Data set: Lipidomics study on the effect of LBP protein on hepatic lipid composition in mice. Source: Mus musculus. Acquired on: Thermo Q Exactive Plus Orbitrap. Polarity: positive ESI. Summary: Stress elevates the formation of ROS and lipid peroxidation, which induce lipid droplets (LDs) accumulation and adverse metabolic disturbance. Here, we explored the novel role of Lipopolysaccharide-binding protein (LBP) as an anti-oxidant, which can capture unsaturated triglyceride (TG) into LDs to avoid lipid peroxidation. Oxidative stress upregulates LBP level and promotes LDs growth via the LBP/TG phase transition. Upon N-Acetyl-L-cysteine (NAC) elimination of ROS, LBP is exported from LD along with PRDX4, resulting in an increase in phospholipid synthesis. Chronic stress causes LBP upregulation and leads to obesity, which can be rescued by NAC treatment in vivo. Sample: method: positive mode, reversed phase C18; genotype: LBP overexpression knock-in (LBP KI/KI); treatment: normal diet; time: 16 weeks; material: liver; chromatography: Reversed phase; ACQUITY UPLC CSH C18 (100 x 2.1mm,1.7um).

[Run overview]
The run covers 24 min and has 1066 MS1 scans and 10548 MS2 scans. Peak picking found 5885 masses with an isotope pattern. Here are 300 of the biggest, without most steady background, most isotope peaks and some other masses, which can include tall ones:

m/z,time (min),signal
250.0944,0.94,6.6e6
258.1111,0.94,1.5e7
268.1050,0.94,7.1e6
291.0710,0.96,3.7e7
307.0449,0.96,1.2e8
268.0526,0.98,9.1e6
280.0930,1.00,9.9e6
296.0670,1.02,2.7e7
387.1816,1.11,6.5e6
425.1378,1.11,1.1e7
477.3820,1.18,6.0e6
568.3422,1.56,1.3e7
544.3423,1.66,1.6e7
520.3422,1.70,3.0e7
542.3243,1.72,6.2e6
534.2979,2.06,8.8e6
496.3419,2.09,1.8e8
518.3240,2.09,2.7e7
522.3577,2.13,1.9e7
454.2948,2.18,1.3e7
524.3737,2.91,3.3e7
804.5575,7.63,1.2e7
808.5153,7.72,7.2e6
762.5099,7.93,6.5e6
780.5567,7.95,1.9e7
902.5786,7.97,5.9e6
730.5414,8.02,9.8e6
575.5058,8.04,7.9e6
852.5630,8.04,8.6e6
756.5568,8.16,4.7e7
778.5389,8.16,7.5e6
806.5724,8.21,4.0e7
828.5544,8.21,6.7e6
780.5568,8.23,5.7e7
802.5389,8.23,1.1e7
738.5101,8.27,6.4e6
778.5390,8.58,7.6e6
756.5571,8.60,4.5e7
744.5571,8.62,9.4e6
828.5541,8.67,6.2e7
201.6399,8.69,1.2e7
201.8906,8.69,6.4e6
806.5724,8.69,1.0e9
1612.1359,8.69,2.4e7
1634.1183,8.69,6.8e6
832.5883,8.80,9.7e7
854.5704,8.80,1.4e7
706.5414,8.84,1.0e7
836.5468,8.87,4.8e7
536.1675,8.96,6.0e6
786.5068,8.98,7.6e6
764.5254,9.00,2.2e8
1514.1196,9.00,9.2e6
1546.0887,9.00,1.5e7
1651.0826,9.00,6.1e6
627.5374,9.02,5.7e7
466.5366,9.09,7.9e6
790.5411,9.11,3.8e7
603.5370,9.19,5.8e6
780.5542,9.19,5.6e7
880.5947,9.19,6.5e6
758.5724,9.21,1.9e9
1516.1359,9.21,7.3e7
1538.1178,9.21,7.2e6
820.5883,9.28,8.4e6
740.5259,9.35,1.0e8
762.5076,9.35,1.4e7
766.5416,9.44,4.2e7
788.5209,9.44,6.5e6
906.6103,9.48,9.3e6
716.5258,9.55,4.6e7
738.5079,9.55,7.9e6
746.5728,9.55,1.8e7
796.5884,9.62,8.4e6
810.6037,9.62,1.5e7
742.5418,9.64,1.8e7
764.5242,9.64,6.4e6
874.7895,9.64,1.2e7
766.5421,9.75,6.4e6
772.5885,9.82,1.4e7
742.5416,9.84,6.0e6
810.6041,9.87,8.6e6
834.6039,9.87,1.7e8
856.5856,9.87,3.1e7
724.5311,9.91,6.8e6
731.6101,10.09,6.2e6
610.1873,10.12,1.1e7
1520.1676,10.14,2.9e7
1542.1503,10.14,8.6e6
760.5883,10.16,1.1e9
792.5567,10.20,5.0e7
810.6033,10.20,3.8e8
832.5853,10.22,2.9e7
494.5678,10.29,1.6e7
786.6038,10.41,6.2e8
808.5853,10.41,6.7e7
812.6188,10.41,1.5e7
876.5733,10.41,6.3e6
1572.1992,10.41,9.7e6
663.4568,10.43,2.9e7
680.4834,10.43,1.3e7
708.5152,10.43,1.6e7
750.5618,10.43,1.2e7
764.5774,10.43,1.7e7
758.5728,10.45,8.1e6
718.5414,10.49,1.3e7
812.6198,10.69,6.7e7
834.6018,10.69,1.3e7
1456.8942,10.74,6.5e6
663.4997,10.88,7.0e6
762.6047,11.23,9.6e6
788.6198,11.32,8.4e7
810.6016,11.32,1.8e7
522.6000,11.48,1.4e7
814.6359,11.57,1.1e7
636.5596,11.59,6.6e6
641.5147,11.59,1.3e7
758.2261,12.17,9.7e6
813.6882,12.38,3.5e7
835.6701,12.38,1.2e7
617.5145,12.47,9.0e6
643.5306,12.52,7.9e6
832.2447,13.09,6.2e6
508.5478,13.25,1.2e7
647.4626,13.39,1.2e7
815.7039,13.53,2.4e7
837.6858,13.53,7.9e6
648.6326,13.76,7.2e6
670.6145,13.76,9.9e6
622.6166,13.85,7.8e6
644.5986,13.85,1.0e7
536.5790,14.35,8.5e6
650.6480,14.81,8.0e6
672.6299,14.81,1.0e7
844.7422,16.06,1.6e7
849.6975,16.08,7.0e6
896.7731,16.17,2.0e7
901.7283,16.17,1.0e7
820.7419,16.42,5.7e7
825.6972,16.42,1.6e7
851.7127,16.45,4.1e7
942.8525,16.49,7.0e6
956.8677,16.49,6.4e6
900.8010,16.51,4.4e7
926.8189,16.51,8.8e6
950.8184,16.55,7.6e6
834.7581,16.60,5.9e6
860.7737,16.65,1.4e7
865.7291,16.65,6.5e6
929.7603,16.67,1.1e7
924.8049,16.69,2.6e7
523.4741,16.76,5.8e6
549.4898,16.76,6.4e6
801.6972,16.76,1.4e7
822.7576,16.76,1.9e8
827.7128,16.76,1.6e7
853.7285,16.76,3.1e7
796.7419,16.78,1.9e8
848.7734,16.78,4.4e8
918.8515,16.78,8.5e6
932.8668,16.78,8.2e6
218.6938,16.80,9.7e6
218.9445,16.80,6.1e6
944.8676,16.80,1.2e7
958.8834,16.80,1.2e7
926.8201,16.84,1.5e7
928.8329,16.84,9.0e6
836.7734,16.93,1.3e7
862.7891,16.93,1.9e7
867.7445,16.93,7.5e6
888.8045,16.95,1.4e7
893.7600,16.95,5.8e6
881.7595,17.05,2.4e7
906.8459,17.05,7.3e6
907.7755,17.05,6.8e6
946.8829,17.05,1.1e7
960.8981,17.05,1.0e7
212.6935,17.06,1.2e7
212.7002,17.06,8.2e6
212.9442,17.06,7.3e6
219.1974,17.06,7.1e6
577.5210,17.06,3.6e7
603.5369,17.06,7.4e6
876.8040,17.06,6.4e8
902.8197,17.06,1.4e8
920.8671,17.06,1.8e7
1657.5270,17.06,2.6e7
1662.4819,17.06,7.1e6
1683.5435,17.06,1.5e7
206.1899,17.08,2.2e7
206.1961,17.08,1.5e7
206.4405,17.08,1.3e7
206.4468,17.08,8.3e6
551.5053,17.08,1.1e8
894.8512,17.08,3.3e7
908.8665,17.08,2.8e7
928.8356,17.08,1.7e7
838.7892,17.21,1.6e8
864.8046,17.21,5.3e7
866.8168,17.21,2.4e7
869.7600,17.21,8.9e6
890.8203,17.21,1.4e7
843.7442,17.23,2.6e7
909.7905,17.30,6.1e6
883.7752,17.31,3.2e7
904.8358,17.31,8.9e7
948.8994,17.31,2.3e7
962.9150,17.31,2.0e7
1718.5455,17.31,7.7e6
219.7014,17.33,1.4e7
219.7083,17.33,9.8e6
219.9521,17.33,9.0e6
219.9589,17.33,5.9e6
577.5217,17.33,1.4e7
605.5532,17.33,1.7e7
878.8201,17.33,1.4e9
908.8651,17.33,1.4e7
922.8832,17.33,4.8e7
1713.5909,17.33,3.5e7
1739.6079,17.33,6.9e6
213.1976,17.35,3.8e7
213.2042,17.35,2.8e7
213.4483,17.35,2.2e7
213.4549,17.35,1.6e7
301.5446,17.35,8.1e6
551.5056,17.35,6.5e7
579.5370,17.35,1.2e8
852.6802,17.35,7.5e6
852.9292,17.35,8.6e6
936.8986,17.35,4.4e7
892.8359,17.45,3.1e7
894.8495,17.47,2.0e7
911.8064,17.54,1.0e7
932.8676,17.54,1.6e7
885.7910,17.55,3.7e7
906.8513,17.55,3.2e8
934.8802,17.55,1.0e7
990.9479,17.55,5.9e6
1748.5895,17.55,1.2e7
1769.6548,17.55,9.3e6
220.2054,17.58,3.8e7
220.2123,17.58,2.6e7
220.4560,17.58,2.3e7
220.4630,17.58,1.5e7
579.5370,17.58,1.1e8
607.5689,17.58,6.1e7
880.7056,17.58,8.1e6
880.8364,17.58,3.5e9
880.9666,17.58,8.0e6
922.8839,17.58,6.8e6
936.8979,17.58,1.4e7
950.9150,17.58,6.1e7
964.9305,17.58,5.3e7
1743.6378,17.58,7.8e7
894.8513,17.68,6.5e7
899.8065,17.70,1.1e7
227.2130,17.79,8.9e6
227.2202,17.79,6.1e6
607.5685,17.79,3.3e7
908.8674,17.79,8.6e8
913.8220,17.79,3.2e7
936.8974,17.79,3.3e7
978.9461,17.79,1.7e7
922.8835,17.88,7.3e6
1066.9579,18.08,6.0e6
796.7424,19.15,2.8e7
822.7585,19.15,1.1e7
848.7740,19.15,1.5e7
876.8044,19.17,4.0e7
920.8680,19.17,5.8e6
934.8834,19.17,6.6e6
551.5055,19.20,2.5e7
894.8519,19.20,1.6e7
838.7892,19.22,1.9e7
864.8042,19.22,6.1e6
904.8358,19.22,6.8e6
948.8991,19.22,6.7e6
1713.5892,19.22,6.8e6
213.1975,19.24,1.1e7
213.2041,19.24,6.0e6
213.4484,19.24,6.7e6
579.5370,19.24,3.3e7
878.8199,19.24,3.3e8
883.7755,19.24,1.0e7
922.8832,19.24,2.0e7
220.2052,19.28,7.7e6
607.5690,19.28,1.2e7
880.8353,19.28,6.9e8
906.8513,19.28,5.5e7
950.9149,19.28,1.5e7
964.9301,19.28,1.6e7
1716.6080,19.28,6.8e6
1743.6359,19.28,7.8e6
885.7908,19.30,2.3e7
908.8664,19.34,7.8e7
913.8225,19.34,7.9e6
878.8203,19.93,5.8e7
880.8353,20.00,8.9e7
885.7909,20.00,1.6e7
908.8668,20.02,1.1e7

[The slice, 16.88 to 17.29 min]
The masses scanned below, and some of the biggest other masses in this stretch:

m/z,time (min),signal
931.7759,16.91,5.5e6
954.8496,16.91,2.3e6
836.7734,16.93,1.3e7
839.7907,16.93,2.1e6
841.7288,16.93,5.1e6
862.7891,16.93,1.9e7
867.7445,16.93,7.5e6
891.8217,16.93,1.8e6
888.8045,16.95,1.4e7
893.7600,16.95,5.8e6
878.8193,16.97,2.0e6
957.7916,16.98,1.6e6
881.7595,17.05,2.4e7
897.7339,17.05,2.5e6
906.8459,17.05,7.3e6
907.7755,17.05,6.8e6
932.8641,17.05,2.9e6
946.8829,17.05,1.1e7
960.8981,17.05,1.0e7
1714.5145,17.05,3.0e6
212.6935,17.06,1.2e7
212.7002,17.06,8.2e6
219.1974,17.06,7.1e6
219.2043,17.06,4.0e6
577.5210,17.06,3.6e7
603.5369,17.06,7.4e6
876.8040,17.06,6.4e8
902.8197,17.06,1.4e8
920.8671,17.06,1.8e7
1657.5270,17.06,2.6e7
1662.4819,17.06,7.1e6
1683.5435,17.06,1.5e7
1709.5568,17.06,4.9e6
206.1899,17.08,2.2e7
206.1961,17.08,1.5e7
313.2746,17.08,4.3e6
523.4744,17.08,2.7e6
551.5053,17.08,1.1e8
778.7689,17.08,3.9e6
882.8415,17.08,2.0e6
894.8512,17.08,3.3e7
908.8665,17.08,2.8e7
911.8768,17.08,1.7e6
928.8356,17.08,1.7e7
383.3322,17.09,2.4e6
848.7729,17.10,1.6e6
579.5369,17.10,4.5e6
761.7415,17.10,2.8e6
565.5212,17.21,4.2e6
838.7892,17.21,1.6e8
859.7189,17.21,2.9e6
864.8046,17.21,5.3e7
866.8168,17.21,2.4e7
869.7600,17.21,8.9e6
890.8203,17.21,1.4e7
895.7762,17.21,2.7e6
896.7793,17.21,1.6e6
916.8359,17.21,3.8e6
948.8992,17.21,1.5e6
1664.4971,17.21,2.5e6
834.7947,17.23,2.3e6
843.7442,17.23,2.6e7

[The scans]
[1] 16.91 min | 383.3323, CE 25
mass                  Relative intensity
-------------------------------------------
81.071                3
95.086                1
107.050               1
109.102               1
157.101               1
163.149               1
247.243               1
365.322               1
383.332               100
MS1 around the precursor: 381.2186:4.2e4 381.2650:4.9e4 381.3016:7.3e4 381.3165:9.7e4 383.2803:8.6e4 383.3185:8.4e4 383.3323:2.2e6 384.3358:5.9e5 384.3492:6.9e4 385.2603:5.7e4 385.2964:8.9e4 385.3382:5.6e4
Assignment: The ion is C27H43O+.
Fragment ions: 81.071 C6H9+ | 95.086 C7H11+ | 107.050 C7H7O+ | 109.102 C8H13+ | 163.149 C12H19+ | 383.332 C27H43O+ precursor

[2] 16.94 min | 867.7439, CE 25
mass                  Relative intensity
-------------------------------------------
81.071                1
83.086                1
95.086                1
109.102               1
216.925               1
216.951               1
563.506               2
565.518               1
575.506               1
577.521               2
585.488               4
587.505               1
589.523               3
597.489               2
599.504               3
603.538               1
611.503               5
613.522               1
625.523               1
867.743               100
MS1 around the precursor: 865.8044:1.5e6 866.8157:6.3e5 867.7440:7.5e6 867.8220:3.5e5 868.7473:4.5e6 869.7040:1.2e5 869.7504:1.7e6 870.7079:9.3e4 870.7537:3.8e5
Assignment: Tentative composition C54H100NaO6+. Class: Glycerolipids.
Fragment ions: 81.071 C6H9+ | 83.086 C6H11+ | 95.086 C7H11+ | 109.102 C8H13+ | 577.521 C35H70NaO4+ | 587.505 C36H68NaO4+ | 597.489 C37H66NaO4+ | 599.504 C37H68NaO4+ | 613.522 C38H70NaO4+ | 625.523 C39H70NaO4+ | 867.743 C54H100NaO6+ precursor

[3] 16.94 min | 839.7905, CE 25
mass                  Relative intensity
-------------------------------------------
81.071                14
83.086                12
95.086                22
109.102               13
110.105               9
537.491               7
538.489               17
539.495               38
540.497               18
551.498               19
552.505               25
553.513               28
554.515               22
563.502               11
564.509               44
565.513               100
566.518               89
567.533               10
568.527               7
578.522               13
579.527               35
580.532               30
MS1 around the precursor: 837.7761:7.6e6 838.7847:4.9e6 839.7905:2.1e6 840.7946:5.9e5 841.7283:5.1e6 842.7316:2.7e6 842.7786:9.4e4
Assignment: Tentative composition C52H104NO6+. Class: Glycerolipids. What was isolated is the M+1 isotope of that ion.

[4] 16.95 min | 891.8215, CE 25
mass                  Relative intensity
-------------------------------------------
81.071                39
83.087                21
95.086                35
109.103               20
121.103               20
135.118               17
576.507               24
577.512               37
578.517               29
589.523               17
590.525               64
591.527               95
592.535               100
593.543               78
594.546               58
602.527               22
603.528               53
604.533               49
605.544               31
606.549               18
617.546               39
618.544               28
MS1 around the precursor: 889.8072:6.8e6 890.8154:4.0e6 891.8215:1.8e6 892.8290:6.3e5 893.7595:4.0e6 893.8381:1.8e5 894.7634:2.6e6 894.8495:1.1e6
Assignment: By mass alone: 135.118 C10H15+, 121.103 C9H13+, 109.103 C8H13+, 95.086 C7H11+, 83.087 C6H11+, 81.071 C6H9+. Formula: undetermined. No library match.

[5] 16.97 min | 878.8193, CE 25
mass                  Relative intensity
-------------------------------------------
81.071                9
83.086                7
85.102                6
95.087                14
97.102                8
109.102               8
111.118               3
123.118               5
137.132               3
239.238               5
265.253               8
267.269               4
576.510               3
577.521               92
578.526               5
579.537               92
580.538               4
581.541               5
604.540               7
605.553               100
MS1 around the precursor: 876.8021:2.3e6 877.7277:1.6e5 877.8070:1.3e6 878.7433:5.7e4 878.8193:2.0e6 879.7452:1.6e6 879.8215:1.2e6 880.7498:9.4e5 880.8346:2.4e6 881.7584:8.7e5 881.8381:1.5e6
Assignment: [M+NH4]+ of TG 52:1, C55H104O6 (rule-based lipid annotation). Sum composition; the individual chains are not resolved.
Fragment ions: 81.071 C6H9+ | 83.086 C6H11+ | 85.102 C6H13+ | 95.087 C7H11+ | 97.102 C7H13+ | 109.102 C8H13+ | 123.118 C9H15+ | 239.238 C16H31O+

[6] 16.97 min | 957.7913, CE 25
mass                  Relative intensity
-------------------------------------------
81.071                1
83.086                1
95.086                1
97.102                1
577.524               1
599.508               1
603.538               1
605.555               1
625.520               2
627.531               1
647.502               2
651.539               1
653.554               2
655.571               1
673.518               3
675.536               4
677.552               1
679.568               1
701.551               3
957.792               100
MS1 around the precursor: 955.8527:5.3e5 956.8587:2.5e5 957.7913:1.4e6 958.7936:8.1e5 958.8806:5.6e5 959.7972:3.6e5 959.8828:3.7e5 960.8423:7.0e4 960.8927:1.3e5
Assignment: Ion C61H106NaO6+, likely [M+Na]+ of C61H106O6; structure open. Class: Glycerolipids.
Fragment ions: 81.071 C6H9+ | 83.086 C6H11+ | 95.086 C7H11+ | 97.102 C7H13+ | 577.524 C37H69O4+ | 625.520 C39H70NaO4+ | 675.536 C43H72NaO4+ | 677.552 C43H74NaO4+ | 679.568 C43H76NaO4+ | 957.792 C61H106NaO6+ precursor

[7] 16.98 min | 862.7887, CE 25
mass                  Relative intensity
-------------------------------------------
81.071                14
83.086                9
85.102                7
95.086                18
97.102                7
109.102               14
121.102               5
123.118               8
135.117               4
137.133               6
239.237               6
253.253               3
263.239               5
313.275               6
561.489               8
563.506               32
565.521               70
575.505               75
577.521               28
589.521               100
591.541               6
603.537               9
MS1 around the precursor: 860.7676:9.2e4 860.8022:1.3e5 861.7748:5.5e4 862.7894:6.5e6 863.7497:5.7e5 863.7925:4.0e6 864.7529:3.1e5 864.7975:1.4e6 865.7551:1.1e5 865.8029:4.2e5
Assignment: [M+NH4]+ of TG 51:2, C54H100O6 (rule-based lipid annotation). Only the total of carbons and double bonds is known.
Fragment ions: 81.071 C6H9+ | 83.086 C6H11+ | 85.102 C6H13+ | 95.086 C7H11+ | 97.102 C7H13+ | 109.102 C8H13+ | 121.102 C9H13+ | 123.118 C9H15+ | 137.133 C10H17+ | 263.239 C18H31O+ | 563.506 C36H67O4+ | 591.541 C38H71O4+

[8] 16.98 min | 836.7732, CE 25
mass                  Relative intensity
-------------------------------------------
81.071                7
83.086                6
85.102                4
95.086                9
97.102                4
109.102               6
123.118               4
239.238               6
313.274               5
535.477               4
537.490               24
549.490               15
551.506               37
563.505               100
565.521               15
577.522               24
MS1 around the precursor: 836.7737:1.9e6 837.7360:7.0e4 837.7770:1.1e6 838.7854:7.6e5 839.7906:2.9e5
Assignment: Lipid: TG 49:1 (C52H98O6, [M+NH4]+).
Fragment ions: 81.071 C6H9+ | 83.086 C6H11+ | 95.086 C7H11+ | 97.102 C7H13+ | 109.102 C8H13+ | 123.118 C9H15+ | 549.490 C35H65O4+ | 577.522 C37H69O4+

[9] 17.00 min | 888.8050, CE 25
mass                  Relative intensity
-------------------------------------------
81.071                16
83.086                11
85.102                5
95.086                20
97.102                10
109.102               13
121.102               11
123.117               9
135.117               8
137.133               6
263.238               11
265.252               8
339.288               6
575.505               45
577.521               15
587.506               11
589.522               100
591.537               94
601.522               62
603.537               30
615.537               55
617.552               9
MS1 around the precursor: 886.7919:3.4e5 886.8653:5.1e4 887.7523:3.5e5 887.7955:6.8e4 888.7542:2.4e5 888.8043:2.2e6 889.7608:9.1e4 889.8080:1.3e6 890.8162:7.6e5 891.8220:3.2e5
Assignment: triacylglycerol; TG 53:3; C56H102O6; [M+NH4]+.
Fragment ions: 81.071 C6H9+ | 83.086 C6H11+ | 85.102 C6H13+ | 95.086 C7H11+ | 97.102 C7H13+ | 109.102 C8H13+ | 121.102 C9H13+ | 123.117 C9H15+ | 137.133 C10H17+ | 577.521 C37H69O4+ | 589.522 C38H69O4+ | 601.522 C39H69O4+

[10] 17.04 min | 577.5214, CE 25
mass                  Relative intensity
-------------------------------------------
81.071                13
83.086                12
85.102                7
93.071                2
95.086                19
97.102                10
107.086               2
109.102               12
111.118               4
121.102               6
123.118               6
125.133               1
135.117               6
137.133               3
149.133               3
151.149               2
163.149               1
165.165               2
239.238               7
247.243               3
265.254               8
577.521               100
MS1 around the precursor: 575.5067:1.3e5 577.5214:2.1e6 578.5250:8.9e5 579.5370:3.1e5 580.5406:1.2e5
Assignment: The ion is C37H69O4+. Class: Glycerolipids.
Fragment ions: 81.071 C6H9+ | 83.086 C6H11+ | 85.102 C6H13+ | 93.071 C7H9+ | 95.086 C7H11+ | 97.102 C7H13+ | 107.086 C8H11+ | 109.102 C8H13+ | 111.118 C8H15+ | 121.102 C9H13+ | 123.118 C9H15+ | 125.133 C9H17+ | 135.117 C10H15+ | 137.133 C10H17+ | 149.133 C11H17+ | 151.149 C11H19+ | 163.149 C12H19+ | 165.165 C12H21+ | 247.243 C18H31+ | 577.521 C37H69O4+ precursor

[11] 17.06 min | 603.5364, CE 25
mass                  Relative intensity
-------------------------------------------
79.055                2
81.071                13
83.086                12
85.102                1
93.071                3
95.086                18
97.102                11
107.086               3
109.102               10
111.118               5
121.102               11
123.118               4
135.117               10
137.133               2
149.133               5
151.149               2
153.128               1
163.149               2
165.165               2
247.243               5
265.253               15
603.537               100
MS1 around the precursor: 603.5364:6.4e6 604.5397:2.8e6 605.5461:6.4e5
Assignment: Ion C39H71O4+, likely [M+H-H2O]+ of C39H72O5; structure open.
Fragment ions: 79.055 C6H7+ | 81.071 C6H9+ | 83.086 C6H11+ | 85.102 C6H13+ | 93.071 C7H9+ | 95.086 C7H11+ | 97.102 C7H13+ | 107.086 C8H11+ | 109.102 C8H13+ | 111.118 C8H15+ | 121.102 C9H13+ | 123.118 C9H15+ | 135.117 C10H15+ | 137.133 C10H17+ | 149.133 C11H17+ | 151.149 C11H19+ | 153.128 C10H17O+ | 163.149 C12H19+ | 165.165 C12H21+ | 603.537 C39H71O4+ precursor

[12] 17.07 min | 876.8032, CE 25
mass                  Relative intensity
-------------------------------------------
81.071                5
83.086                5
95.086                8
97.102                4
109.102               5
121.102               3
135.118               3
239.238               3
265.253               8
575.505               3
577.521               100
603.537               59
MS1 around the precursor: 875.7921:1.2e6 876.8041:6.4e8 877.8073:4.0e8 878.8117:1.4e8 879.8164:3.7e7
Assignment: [M+NH4]+ of TG 52:2, C55H102O6 (rule-based lipid annotation).
Fragment ions: 81.071 C6H9+ | 83.086 C6H11+ | 95.086 C7H11+ | 97.102 C7H13+ | 109.102 C8H13+

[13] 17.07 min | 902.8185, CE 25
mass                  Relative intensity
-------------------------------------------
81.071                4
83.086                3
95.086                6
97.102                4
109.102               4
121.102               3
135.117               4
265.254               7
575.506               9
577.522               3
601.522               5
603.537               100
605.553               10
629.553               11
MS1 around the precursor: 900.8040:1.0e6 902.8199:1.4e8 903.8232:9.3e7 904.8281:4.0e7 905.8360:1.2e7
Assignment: Level 3: TG 54:3 | C57H104O6 | [M+NH4]+.
Fragment ions: 81.071 C6H9+ | 95.086 C7H11+ | 575.506 C37H67O4+ | 601.522 C39H69O4+ | 605.553 C39H73O4+ | 629.553 C41H73O4+

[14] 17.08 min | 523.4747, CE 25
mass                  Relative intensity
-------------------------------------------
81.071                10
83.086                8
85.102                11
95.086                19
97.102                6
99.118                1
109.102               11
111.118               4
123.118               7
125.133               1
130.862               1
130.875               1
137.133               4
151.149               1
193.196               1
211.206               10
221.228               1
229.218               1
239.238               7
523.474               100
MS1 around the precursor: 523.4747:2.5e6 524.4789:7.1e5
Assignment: Tentative composition C33H63O4+.
Fragment ions: 81.071 C6H9+ | 83.086 C6H11+ | 85.102 C6H13+ | 95.086 C7H11+ | 97.102 C7H13+ | 99.118 C7H15+ | 109.102 C8H13+ | 111.118 C8H15+ | 123.118 C9H15+ | 125.133 C9H17+ | 137.133 C10H17+ | 151.149 C11H19+ | 193.196 C14H25+ | 211.206 C14H27O+ | 221.228 C16H29+ | 523.474 C33H63O4+ precursor

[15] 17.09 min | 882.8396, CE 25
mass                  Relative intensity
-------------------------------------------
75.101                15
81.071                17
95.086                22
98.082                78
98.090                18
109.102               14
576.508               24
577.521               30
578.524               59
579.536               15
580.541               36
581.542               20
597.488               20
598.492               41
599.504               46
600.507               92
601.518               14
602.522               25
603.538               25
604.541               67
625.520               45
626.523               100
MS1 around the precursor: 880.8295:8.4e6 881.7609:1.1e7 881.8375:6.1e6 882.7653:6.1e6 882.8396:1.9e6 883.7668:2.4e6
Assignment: By mass alone: 109.102 C8H13+, 95.086 C7H11+, 81.071 C6H9+. Formula: undetermined. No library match. The spectrum may be mixed.

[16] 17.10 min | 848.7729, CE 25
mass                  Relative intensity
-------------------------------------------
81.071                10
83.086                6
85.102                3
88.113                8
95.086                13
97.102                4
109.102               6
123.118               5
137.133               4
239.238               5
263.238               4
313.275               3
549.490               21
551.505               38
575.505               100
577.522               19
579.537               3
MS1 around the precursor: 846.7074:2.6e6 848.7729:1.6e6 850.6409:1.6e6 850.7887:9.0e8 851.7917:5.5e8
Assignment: triacylglycerol; TG 50:2; C53H98O6; [M+NH4]+.
Fragment ions: 81.071 C6H9+ | 83.086 C6H11+ | 88.113 C5H14N+ | 95.086 C7H11+ | 109.102 C8H13+ | 123.118 C9H15+ | 263.238 C18H31O+ | 549.490 C35H65O4+ | 577.522 C37H69O4+

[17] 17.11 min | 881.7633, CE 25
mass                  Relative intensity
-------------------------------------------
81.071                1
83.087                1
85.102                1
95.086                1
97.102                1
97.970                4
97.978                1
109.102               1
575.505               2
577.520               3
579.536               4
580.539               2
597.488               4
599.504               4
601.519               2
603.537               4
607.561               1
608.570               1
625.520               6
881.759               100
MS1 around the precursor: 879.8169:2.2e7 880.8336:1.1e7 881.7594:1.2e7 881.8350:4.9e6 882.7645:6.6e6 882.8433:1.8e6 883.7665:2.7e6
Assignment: Comes out with scan 12, and the two masses fit one molecule, C55H102O6, as [M+NH4]+ there and [M+Na]+ here. The ion is then C55H102NaO6+.
Fragment ions: 81.071 C6H9+ | 83.087 C6H11+ | 85.102 C6H13+ | 95.086 C7H11+ | 97.102 C7H13+ | 109.102 C8H13+ | 575.505 C35H68NaO4+ | 577.520 C35H70NaO4+ | 579.536 C35H72NaO4+ | 599.504 C37H68NaO4+ | 601.519 C37H70NaO4+ | 625.520 C39H70NaO4+ | 881.759 C55H102NaO6+ precursor

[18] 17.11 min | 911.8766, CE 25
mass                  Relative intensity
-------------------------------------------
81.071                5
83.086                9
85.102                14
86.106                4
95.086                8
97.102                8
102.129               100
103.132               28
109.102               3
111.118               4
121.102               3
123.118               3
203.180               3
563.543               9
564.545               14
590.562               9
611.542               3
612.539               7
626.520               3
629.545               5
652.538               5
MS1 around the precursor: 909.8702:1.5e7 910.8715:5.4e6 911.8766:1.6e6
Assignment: Tentative composition C56H115N2O6+. Another ion of the same compound would help confirm this.
Fragment ions: 81.071 C6H9+ | 83.086 C6H11+ | 85.102 C6H13+ | 95.086 C7H11+ | 97.102 C7H13+ | 102.129 C6H16N+ | 111.118 C8H15+

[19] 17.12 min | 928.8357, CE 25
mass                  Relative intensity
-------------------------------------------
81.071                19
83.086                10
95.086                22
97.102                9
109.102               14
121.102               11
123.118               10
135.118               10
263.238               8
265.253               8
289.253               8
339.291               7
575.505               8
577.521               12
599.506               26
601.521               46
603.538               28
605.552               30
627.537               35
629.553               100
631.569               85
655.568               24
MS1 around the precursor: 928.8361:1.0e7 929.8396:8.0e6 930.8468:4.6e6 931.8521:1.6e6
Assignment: triacylglycerol; TG 56:4; C59H106O6; [M+NH4]+.
Fragment ions: 81.071 C6H9+ | 83.086 C6H11+ | 95.086 C7H11+ | 97.102 C7H13+ | 109.102 C8H13+ | 121.102 C9H13+ | 123.118 C9H15+ | 135.118 C10H15+ | 339.291 C21H39O3+ | 599.506 C39H67O4+ | 603.538 C39H71O4+ | 627.537 C41H71O4+

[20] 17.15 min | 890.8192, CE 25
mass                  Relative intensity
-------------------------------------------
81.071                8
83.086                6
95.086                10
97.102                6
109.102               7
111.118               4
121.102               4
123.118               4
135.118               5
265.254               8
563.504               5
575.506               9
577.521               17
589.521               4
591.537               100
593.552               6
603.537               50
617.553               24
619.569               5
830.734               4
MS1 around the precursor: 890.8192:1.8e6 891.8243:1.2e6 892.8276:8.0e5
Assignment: triacylglycerol; TG 53:2; C56H104O6; [M+NH4]+. Sum composition; the individual chains are not resolved.
Fragment ions: 81.071 C6H9+ | 83.086 C6H11+ | 95.086 C7H11+ | 97.102 C7H13+ | 109.102 C8H13+ | 135.118 C10H15+ | 265.254 C18H33O+ | 591.537 C38H71O4+ | 617.553 C40H73O4+

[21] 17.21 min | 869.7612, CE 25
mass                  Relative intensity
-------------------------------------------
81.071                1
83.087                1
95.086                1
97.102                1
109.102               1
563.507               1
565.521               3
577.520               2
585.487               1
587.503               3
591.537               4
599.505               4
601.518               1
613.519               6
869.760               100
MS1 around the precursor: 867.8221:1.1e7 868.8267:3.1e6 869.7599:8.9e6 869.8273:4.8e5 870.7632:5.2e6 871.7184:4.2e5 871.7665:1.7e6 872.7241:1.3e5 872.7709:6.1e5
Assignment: Ion C54H102NaO6+, likely [M+Na]+ of C54H102O6; structure open.
Fragment ions: 81.071 C6H9+ | 83.087 C6H11+ | 95.086 C7H11+ | 97.102 C7H13+ | 109.102 C8H13+ | 565.521 C34H70NaO4+ | 577.520 C35H70NaO4+ | 591.537 C36H72NaO4+ | 599.505 C37H68NaO4+ | 613.519 C38H70NaO4+ | 869.760 C54H102NaO6+ precursor

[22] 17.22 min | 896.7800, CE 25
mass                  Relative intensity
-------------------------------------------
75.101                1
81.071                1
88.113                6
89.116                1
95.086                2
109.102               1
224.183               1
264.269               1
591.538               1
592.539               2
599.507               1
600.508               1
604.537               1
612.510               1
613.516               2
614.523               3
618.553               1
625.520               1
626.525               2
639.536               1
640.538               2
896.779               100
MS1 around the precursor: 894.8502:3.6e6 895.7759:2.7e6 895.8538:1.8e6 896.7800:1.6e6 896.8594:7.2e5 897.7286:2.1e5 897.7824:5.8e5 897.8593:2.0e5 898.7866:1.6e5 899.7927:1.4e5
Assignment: Tentative composition C56H104NaO6+. What was isolated is the M+1 isotope of that ion.

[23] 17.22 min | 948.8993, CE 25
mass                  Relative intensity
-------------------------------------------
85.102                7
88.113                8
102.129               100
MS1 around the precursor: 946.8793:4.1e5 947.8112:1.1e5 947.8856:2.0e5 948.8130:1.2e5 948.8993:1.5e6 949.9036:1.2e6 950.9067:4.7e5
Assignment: Tentative composition C60H118NO6+.
Fragment ions: 85.102 C6H13+

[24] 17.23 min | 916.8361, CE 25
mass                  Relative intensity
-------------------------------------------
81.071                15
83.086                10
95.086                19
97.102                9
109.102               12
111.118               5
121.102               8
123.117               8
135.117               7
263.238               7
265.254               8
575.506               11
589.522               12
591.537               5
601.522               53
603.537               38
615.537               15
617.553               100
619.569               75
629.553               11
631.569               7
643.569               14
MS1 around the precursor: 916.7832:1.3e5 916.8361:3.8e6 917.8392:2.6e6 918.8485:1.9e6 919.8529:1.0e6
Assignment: [M+NH4]+ of TG 55:3, C58H106O6 (rule-based lipid annotation).
Fragment ions: 81.071 C6H9+ | 83.086 C6H11+ | 95.086 C7H11+ | 97.102 C7H13+ | 109.102 C8H13+ | 111.118 C8H15+ | 121.102 C9H13+ | 123.117 C9H15+ | 135.117 C10H15+ | 263.238 C18H31O+ | 589.522 C38H69O4+ | 603.537 C39H71O4+ | 615.537 C40H71O4+ | 617.553 C40H73O4+ | 619.569 C40H75O4+ | 629.553 C41H73O4+ | 631.569 C41H75O4+ | 643.569 C42H75O4+

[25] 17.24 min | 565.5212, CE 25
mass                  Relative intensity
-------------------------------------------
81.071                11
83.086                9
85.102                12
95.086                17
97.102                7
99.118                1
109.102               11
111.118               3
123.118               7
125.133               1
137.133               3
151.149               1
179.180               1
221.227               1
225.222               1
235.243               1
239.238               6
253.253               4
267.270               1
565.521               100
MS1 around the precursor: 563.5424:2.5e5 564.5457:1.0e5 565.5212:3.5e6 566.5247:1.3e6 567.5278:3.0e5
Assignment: Appears at about the same time as scan 21, whose fragments include this mass, so it may be a piece formed before the scan. Without that clue: The ion is C36H69O4+. Class: Glycerolipids.
Fragment ions: 81.071 C6H9+ | 83.086 C6H11+ | 85.102 C6H13+ | 95.086 C7H11+ | 97.102 C7H13+ | 99.118 C7H15+ | 109.102 C8H13+ | 111.118 C8H15+ | 123.118 C9H15+ | 125.133 C9H17+ | 137.133 C10H17+ | 151.149 C11H19+ | 225.222 C15H29O+ | 565.521 C36H69O4+ precursor

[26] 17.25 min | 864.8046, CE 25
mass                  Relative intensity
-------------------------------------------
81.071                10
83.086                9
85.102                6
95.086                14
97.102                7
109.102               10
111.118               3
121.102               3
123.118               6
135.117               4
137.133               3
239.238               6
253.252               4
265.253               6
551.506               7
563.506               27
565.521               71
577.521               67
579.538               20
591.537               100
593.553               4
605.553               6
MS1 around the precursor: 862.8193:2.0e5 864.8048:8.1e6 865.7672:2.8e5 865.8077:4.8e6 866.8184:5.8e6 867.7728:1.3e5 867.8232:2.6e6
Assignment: Comes out with scan 21, and the two masses fit one molecule, C54H102O6, as [M+Na]+ there and [M+NH4]+ here. Lipid: TG 51:1 (C54H102O6, [M+NH4]+). Only the total of carbons and double bonds is known.
Fragment ions: 81.071 C6H9+ | 83.086 C6H11+ | 85.102 C6H13+ | 95.086 C7H11+ | 97.102 C7H13+ | 109.102 C8H13+ | 123.118 C9H15+ | 551.506 C35H67O4+ | 579.538 C37H71O4+ | 591.537 C38H71O4+ | 593.553 C38H73O4+

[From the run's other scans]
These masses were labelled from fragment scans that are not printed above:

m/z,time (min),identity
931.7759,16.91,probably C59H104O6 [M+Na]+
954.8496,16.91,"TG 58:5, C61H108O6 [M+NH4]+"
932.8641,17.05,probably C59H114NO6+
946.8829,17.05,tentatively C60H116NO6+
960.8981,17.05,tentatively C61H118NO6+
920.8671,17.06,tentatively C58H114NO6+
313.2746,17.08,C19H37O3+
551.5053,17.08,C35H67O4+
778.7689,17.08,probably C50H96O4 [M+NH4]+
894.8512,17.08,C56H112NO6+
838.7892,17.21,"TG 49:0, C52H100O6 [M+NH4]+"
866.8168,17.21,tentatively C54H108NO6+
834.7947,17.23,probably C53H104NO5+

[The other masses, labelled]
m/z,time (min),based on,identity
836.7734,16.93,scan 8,"TG 49:1, C52H98O6 [M+NH4]+"
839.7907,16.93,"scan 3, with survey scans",probably an isotope peak of 838.7847
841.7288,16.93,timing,probably [M+Na]+ of the molecule that gives 836.7734 (TG 49:1)
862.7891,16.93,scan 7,"TG 51:2, C54H100O6 [M+NH4]+"
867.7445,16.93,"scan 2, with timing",probably [M+Na]+ of the molecule that gives 862.7891 (TG 51:2)
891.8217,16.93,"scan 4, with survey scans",probably an isotope peak of 888.8045
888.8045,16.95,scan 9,"TG 53:3, C56H102O6 [M+NH4]+"
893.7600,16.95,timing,probably [M+Na]+ of the molecule that gives 888.8045 (TG 53:3)
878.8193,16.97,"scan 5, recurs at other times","TG 52:1, C55H104O6 [M+NH4]+ (perhaps background, or a peak's tail)"
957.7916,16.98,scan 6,probably C61H106O6 [M+Na]+
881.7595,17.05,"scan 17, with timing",probably [M+Na]+ of the molecule that gives 876.8040 (TG 52:2)
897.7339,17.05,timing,probably [M+K]+ of the molecule that gives 876.8040 (TG 52:2)
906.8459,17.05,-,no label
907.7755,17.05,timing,probably [M+Na]+ of the molecule that gives 902.8197 (TG 54:3)
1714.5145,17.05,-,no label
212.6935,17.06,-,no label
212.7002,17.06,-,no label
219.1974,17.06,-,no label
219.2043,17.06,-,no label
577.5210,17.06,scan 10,C37H69O4+
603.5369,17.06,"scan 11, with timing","C39H71O4+, probably an in-source fragment of the molecule that gives 928.8356 (TG 56:4)"
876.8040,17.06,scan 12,"TG 52:2, C55H102O6 [M+NH4]+"
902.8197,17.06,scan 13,"TG 54:3, C57H104O6 [M+NH4]+"
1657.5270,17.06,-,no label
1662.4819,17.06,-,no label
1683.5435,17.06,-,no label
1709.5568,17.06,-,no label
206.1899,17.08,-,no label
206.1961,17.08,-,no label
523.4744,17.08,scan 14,tentatively C33H63O4+
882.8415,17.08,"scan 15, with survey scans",probably an isotope peak of 881.8353
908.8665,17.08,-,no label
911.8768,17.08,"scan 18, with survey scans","probably an isotope peak of 908.8665, and not the ion that its scan alone suggests"
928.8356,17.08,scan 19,"TG 56:4, C59H106O6 [M+NH4]+"
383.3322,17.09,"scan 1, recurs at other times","C27H43O+ (perhaps background, or a peak's tail)"
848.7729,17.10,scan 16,"TG 50:2, C53H98O6 [M+NH4]+"
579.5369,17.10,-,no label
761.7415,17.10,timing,probably [M+H]+ of the molecule that gives 778.7689 (C50H96O4)
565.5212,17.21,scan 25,C36H69O4+
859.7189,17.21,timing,probably [M+K]+ of the molecule that gives 838.7892 (TG 49:0)
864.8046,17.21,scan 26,"TG 51:1, C54H102O6 [M+NH4]+"
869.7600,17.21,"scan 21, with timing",probably [M+Na]+ of the molecule that gives 864.8046 (TG 51:1)
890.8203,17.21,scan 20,"TG 53:2, C56H104O6 [M+NH4]+"
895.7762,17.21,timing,probably [M+Na]+ of the molecule that gives 890.8203 (TG 53:2)
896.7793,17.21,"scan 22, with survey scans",probably an isotope peak of 895.7762
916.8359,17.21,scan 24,"TG 55:3, C58H106O6 [M+NH4]+"
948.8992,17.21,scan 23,tentatively C60H118NO6+
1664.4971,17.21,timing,probably [2M+Na]+ of the molecule that gives 838.7892 (TG 49:0)
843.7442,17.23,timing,probably [M+Na]+ of the molecule that gives 838.7892 (TG 49:0)

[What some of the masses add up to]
- At 16.93 min, 2 masses probably come from one molecule, TG 51:2 (C54H100O6): 862.7891 [M+NH4]+ and 867.7445 [M+Na]+.
- At 16.93 min, 2 masses probably come from one molecule, TG 49:1 (C52H98O6): 836.7734 [M+NH4]+ and 841.7288 [M+Na]+.
- At 16.95 min, 2 masses probably come from one molecule, TG 53:3 (C56H102O6): 888.8045 [M+NH4]+ and 893.7600 [M+Na]+.
- At 17.06 min, 3 masses probably come from one molecule, TG 52:2 (C55H102O6): 876.8040 [M+NH4]+, 881.7595 [M+Na]+ and 897.7339 [M+K]+.
- At 17.06 min, 2 masses probably come from one molecule, TG 54:3 (C57H104O6): 902.8197 [M+NH4]+ and 907.7755 [M+Na]+.
- At 17.08 min, 2 masses probably come from one molecule, TG 56:4 (C59H106O6): 928.8356 [M+NH4]+ and 603.5369 fragment.
- At 17.08 min, 2 masses probably come from one molecule, C50H96O4: 778.7689 [M+NH4]+ and 761.7415 [M+H]+.
- At 17.21 min, 2 masses probably come from one molecule, TG 51:1 (C54H102O6): 864.8046 [M+NH4]+ and 869.7600 [M+Na]+.
- At 17.21 min, 2 masses probably come from one molecule, TG 53:2 (C56H104O6): 890.8203 [M+NH4]+ and 895.7762 [M+Na]+.
- At 17.21 min, 4 masses probably come from one molecule, TG 49:0 (C52H100O6): 838.7892 [M+NH4]+, 843.7442 [M+Na]+, 859.7189 [M+K]+ and 1664.4971 [2M+Na]+.